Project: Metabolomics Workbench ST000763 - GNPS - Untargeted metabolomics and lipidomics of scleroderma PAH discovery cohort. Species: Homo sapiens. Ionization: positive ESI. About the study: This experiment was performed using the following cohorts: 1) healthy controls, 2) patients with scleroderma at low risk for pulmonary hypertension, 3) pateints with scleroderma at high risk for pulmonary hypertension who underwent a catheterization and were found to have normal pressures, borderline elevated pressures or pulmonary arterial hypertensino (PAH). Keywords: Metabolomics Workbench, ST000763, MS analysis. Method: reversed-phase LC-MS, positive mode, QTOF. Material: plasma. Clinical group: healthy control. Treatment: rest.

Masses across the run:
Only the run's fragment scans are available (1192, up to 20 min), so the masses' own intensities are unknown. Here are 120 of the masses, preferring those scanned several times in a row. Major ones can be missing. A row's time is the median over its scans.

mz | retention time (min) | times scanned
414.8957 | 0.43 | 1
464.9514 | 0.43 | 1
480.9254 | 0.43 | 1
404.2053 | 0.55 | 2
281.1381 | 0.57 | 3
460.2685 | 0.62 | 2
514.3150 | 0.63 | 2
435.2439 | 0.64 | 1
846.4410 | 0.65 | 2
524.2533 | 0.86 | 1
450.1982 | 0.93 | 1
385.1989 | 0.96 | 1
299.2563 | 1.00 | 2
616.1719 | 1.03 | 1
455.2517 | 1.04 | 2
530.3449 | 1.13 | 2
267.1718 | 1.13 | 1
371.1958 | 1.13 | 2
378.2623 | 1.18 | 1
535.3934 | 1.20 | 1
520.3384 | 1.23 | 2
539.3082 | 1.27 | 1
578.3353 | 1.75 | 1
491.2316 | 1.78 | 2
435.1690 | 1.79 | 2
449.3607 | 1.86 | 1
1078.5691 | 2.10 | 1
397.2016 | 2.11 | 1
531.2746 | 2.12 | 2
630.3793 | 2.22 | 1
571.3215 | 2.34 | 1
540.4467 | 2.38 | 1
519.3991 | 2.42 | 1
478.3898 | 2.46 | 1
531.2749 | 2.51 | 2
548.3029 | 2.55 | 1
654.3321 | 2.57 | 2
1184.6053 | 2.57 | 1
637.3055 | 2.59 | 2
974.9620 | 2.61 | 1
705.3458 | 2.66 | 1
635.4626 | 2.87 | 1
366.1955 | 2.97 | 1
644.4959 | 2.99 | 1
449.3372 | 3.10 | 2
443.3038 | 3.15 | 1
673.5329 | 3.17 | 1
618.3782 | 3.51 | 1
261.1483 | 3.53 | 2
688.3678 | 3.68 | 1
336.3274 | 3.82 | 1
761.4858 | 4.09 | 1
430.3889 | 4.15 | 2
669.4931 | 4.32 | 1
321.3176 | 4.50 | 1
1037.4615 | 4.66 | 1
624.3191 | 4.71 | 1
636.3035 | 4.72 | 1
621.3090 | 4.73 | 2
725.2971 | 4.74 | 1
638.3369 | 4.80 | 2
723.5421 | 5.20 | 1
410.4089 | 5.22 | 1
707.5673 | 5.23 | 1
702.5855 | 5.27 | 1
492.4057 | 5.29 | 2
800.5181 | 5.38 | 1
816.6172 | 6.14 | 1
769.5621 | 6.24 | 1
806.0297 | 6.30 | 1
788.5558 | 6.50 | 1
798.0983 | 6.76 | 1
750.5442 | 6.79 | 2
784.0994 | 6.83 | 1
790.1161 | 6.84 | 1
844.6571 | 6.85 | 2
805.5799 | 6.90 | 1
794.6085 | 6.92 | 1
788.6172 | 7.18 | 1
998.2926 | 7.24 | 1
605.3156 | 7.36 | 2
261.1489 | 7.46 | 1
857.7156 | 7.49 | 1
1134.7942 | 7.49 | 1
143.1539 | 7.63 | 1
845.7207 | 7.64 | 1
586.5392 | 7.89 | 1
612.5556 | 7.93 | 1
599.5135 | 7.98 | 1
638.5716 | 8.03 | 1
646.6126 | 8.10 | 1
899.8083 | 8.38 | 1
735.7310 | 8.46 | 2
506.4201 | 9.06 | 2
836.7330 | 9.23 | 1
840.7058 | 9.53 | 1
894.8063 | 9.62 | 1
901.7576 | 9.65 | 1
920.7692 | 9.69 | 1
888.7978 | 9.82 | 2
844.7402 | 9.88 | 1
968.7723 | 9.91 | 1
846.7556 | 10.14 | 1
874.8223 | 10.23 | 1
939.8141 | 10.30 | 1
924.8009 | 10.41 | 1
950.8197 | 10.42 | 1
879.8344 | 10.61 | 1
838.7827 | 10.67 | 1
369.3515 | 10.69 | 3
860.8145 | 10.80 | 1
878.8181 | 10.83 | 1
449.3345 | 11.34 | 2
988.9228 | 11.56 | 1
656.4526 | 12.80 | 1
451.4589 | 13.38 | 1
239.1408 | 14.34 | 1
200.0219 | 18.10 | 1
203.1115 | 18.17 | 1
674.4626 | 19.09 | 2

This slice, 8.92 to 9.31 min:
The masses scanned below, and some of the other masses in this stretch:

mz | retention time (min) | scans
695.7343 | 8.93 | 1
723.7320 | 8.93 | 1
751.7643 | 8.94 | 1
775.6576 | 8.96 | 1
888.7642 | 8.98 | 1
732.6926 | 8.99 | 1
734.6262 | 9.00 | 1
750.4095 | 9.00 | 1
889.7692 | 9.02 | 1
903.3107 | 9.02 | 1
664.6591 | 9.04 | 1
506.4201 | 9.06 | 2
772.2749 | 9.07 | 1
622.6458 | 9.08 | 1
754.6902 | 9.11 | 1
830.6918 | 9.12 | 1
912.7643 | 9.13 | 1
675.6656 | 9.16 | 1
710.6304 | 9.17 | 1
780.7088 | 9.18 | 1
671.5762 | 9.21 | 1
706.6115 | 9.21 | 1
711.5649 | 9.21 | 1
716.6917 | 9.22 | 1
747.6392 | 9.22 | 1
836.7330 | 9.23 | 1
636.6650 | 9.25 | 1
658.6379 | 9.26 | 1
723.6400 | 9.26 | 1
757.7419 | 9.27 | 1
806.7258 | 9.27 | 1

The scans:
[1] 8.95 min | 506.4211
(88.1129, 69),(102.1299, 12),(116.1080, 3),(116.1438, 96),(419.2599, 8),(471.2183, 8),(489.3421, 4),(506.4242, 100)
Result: Ranked ion formulas (unconfirmed): C31H56NO4+ 0.52. Under C31H56NO4+: assigned ions: 116.1438 C7H18N+, 88.1129 C5H14N+.

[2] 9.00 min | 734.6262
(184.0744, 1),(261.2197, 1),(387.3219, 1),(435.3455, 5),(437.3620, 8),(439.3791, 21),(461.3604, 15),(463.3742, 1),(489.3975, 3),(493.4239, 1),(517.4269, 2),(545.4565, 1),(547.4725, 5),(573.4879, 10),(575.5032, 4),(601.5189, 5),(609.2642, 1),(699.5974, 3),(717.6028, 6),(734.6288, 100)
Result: Lipid: TG 42:3 (C45H80O6, [M+NH4]+).
Peak assignments: 734.6288: C45H84NO6+ precursor | 717.6028: C45H81O6+ (NH3 lost) | 699.5974: C45H79O5+ (H2O + NH3 lost) | 601.5189: C39H69O4+ (C6H15NO2 lost) | 575.5032: C37H67O4+ (C8H17NO2 lost) | 573.4879: C37H65O4+ (C8H19NO2 lost) | 547.4725: C35H63O4+ (C10H21NO2 lost) | 545.4565: C35H61O4+ (C10H23NO2 lost) | 517.4269: C33H57O4+ | 493.4239: C31H57O4+ | 489.3975: C31H53O4+ | 439.3791: C27H51O4+ | 437.3620: C27H49O4+ | 435.3455: C27H47O4+

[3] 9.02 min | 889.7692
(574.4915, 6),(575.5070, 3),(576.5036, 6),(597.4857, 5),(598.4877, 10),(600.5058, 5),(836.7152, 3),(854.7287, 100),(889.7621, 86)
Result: The ion is C55H102NO7+. Class: Glycerolipids. What was isolated is the M+1 isotope of that ion.

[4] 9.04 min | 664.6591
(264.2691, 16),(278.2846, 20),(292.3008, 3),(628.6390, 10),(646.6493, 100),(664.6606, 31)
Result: C43H86NO3+; most likely C43H85NO3 as [M+H]+. No structure assigned. Class: Sphingolipids.
Peak assignments: 664.6606: C43H86NO3+ precursor | 646.6493: C43H84NO2+ (H2O lost) | 628.6390: C43H82NO+ (2 H2O lost) | 278.2846: C19H36N+ | 264.2691: C18H34N+

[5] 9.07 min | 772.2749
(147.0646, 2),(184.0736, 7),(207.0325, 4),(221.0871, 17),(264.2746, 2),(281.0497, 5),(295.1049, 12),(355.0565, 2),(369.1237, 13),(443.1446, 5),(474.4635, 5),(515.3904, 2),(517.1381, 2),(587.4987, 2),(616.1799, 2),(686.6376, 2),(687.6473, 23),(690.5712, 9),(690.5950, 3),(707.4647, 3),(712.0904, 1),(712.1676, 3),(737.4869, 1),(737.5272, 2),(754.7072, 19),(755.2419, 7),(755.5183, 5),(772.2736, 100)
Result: Likely siloxane background ion. This scan alone may not settle the call.

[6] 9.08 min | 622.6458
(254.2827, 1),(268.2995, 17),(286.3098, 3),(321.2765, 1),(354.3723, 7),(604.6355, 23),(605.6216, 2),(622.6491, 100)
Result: C41H84NO2+; most likely C41H83NO2 as [M+H]+. No structure assigned. Class: Fatty Acyls.
Peak assignments: 622.6491: C41H84NO2+ precursor | 605.6216: C41H81O2+ (NH3 lost) | 354.3723: C23H48NO+ | 286.3098: C18H40NO+ | 268.2995: C18H38N+
Ranked candidates for C41H83NO2 [M+H]+: CCCCCCCCCCCCCCCCCCCCCCC(=O)NC(C)C(O)CCCCCCCCCCCCCCC (in silico), p=19% | not listed, p=81%

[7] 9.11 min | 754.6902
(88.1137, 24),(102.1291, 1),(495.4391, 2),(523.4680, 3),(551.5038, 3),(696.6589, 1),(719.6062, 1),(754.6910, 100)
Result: The ion is C46H92NO6+. This scan alone may not settle the call.

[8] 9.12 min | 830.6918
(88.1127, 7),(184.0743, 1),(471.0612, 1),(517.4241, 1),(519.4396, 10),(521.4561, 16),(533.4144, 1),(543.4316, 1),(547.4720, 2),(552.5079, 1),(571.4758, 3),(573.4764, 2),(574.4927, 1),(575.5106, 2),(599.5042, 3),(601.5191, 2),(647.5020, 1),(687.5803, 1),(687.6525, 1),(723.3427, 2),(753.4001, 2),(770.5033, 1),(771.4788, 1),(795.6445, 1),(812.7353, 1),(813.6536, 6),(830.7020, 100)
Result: Best ion formula, uncertain: C51H92NO7+. This scan alone may not settle the call.
Peak assignments: 687.6525: C42H87O6+ (C9H5NO lost) | 601.5191: C39H69O4+ | 599.5042: C39H67O4+ | 571.4758: C37H63O4+ | 547.4720: C35H63O4+ | 521.4561: C33H61O4+ | 519.4396: C33H59O4+

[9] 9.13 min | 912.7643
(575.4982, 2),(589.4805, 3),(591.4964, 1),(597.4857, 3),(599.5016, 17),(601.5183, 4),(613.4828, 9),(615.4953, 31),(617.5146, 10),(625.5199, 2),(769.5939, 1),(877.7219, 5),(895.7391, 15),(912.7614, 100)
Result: The ion is C57H102NO7+. Class: Glycerolipids.
Peak assignments: 912.7614: C57H102NO7+ precursor | 895.7391: C57H99O7+ (NH3 lost) | 625.5199: C41H69O4+ | 617.5146: C39H69O5+ | 613.4828: C39H65O5+ | 601.5183: C39H69O4+ | 599.5016: C39H67O4+ | 597.4857: C39H65O4+ | 591.4964: C37H67O5+ | 589.4805: C37H65O5+

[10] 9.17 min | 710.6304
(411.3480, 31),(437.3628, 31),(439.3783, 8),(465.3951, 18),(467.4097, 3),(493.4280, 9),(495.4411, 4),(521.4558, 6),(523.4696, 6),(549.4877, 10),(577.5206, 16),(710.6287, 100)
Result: Lipid: TG 40:1 (C43H80O6, [M+NH4]+).
Peak assignments: 710.6287: C43H84NO6+ precursor | 577.5206: C37H69O4+ (C6H15NO2 lost) | 549.4877: C35H65O4+ (C8H19NO2 lost) | 521.4558: C33H61O4+ (C10H23NO2 lost) | 495.4411: C31H59O4+ | 493.4280: C31H57O4+ | 467.4097: C29H55O4+ | 465.3951: C29H53O4+ | 439.3783: C27H51O4+ | 437.3628: C27H49O4+ | 411.3480: C25H47O4+

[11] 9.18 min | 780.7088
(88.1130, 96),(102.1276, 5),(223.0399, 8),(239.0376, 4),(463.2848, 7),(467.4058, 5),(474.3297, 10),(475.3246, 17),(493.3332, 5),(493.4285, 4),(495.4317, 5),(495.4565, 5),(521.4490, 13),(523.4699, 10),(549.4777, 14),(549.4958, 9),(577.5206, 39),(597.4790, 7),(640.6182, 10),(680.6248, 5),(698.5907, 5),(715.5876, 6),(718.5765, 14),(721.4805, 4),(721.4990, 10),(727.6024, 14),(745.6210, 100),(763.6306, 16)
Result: The ion is C48H94NO6+.

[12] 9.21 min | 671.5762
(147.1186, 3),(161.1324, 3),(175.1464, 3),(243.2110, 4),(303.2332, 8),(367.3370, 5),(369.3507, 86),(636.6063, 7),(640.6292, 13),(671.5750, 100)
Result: Probably CE 20:5, C47H74O2, as [M+H]+.
Peak assignments: 671.5750: C47H75O2+ precursor | 369.3507: C27H45+ | 367.3370: C27H43+ | 303.2332: C20H31O2+ | 243.2110: C18H27+

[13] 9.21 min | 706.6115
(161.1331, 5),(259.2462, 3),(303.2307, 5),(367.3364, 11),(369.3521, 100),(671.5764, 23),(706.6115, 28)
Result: [M+NH4]+ of CE 20:4;O, C47H76O3.
Peak assignments: 706.6115: C47H80NO3+ precursor | 671.5764: C47H75O2+ (H2O + NH3 lost) | 369.3521: C27H45+ | 367.3364: C27H43+ | 303.2307: C20H31O2+ | 161.1331: C12H17+

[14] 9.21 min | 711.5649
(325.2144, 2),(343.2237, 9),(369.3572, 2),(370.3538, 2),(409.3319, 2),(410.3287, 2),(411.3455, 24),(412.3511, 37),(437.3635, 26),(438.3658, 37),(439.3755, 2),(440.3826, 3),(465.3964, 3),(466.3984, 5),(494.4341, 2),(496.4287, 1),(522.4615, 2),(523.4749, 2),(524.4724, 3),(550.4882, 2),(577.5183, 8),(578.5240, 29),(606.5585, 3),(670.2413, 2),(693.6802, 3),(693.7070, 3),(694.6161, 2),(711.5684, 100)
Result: Elutes with scan 13, and the two masses fit one molecule, C47H76O3, as [M+NH4]+ there and [M+Na]+ here. So this ion is probably C47H76NaO3+.

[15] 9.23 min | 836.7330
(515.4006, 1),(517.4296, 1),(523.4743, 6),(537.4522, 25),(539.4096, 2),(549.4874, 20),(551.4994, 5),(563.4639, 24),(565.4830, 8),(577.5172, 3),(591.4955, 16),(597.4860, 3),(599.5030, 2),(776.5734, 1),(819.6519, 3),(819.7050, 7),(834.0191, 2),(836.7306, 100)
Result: Best ion formula, uncertain: C51H98NO7+.
Peak assignments: 836.7306: C51H98NO7+ precursor | 819.7050: C51H95O7+ (NH3 lost) | 577.5172: C37H69O4+ | 565.4830: C35H65O5+ | 549.4874: C35H65O4+ | 537.4522: C33H61O5+ | 523.4743: C33H63O4+

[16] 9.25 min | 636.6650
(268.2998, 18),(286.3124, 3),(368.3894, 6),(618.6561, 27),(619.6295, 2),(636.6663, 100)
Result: [M+H]+ of C42H85NO2; a weak lead is N-[(2S,3R)-3-hydroxyoctadecan-2-yl]tetracosanamide, CCCCCCCCCCCCCCCCCCCCCCCC(=O)NC(C)C(O)CCCCCCCCCCCCCCC or something close to it.
Peak assignments: 636.6663: C42H86NO2+ precursor | 618.6561: C42H84NO+ (H2O lost) | 368.3894: C24H50NO+ | 286.3124: C18H40NO+ | 268.2998: C18H38N+

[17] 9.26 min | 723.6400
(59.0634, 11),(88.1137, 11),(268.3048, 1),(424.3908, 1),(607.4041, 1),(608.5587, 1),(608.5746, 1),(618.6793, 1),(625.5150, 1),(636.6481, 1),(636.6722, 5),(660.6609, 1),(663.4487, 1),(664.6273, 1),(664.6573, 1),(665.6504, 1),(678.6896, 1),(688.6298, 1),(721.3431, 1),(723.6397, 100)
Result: Best ion formula, uncertain: C47H83N2O3+. Another ion of the same compound would help confirm this.

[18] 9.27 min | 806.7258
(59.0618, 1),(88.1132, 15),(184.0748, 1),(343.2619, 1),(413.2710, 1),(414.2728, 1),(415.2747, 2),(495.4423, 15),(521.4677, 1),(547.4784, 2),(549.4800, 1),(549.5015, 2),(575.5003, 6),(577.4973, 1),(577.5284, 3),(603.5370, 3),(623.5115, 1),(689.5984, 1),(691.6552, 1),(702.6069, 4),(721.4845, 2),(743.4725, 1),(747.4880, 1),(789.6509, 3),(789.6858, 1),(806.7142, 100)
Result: The ion is C50H96NO6+. Class: Glycerolipids.
Peak assignments: 603.5370: C39H71O4+ | 495.4423: C31H59O4+ | 343.2619: C23H35O2+

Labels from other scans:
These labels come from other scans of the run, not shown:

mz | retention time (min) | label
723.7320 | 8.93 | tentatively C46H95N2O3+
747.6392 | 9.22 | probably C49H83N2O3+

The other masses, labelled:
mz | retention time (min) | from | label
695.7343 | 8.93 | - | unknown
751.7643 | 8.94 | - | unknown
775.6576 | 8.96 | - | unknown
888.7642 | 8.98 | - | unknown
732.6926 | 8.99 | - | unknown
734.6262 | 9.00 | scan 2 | TG 42:3, C45H80O6 [M+NH4]+
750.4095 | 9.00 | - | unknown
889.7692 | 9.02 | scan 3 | perhaps an isotope peak of C55H102NO7+
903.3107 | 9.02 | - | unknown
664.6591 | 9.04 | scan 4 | probably C43H85NO3 [M+H]+
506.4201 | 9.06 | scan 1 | unknown
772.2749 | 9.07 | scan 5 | probably a siloxane background ion
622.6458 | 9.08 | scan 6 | probably C41H83NO2 [M+H]+
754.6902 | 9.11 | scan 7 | probably C46H92NO6+
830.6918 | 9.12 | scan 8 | tentatively C51H92NO7+
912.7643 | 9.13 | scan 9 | C57H102NO7+
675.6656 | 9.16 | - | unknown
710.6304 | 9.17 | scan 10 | TG 40:1, C43H80O6 [M+NH4]+
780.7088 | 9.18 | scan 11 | probably C48H94NO6+
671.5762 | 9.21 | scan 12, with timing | likely CE 20:5, C47H74O2 [M+H]+, though it may just be [M+H-H2O]+ of the molecule that gives 706.6115 (CE 20:4;O)
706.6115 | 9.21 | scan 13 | CE 20:4;O, C47H76O3 [M+NH4]+
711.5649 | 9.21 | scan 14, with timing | probably [M+Na]+ of the molecule that gives 706.6115 (CE 20:4;O)
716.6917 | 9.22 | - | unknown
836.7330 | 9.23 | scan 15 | tentatively C51H98NO7+
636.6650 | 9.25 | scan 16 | tentatively N-[(2S,3R)-3-hydroxyoctadecan-2-yl]tetracosanamide or an isomer, C42H85NO2 [M+H]+
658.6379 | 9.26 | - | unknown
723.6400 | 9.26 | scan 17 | tentatively C47H83N2O3+
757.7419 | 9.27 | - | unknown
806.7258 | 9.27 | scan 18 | C50H96NO6+

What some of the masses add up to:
- At 9.21 min, 2 masses probably come from one molecule, CE 20:4;O (C47H76O3): 706.6115 [M+NH4]+ and 711.5649 [M+Na]+.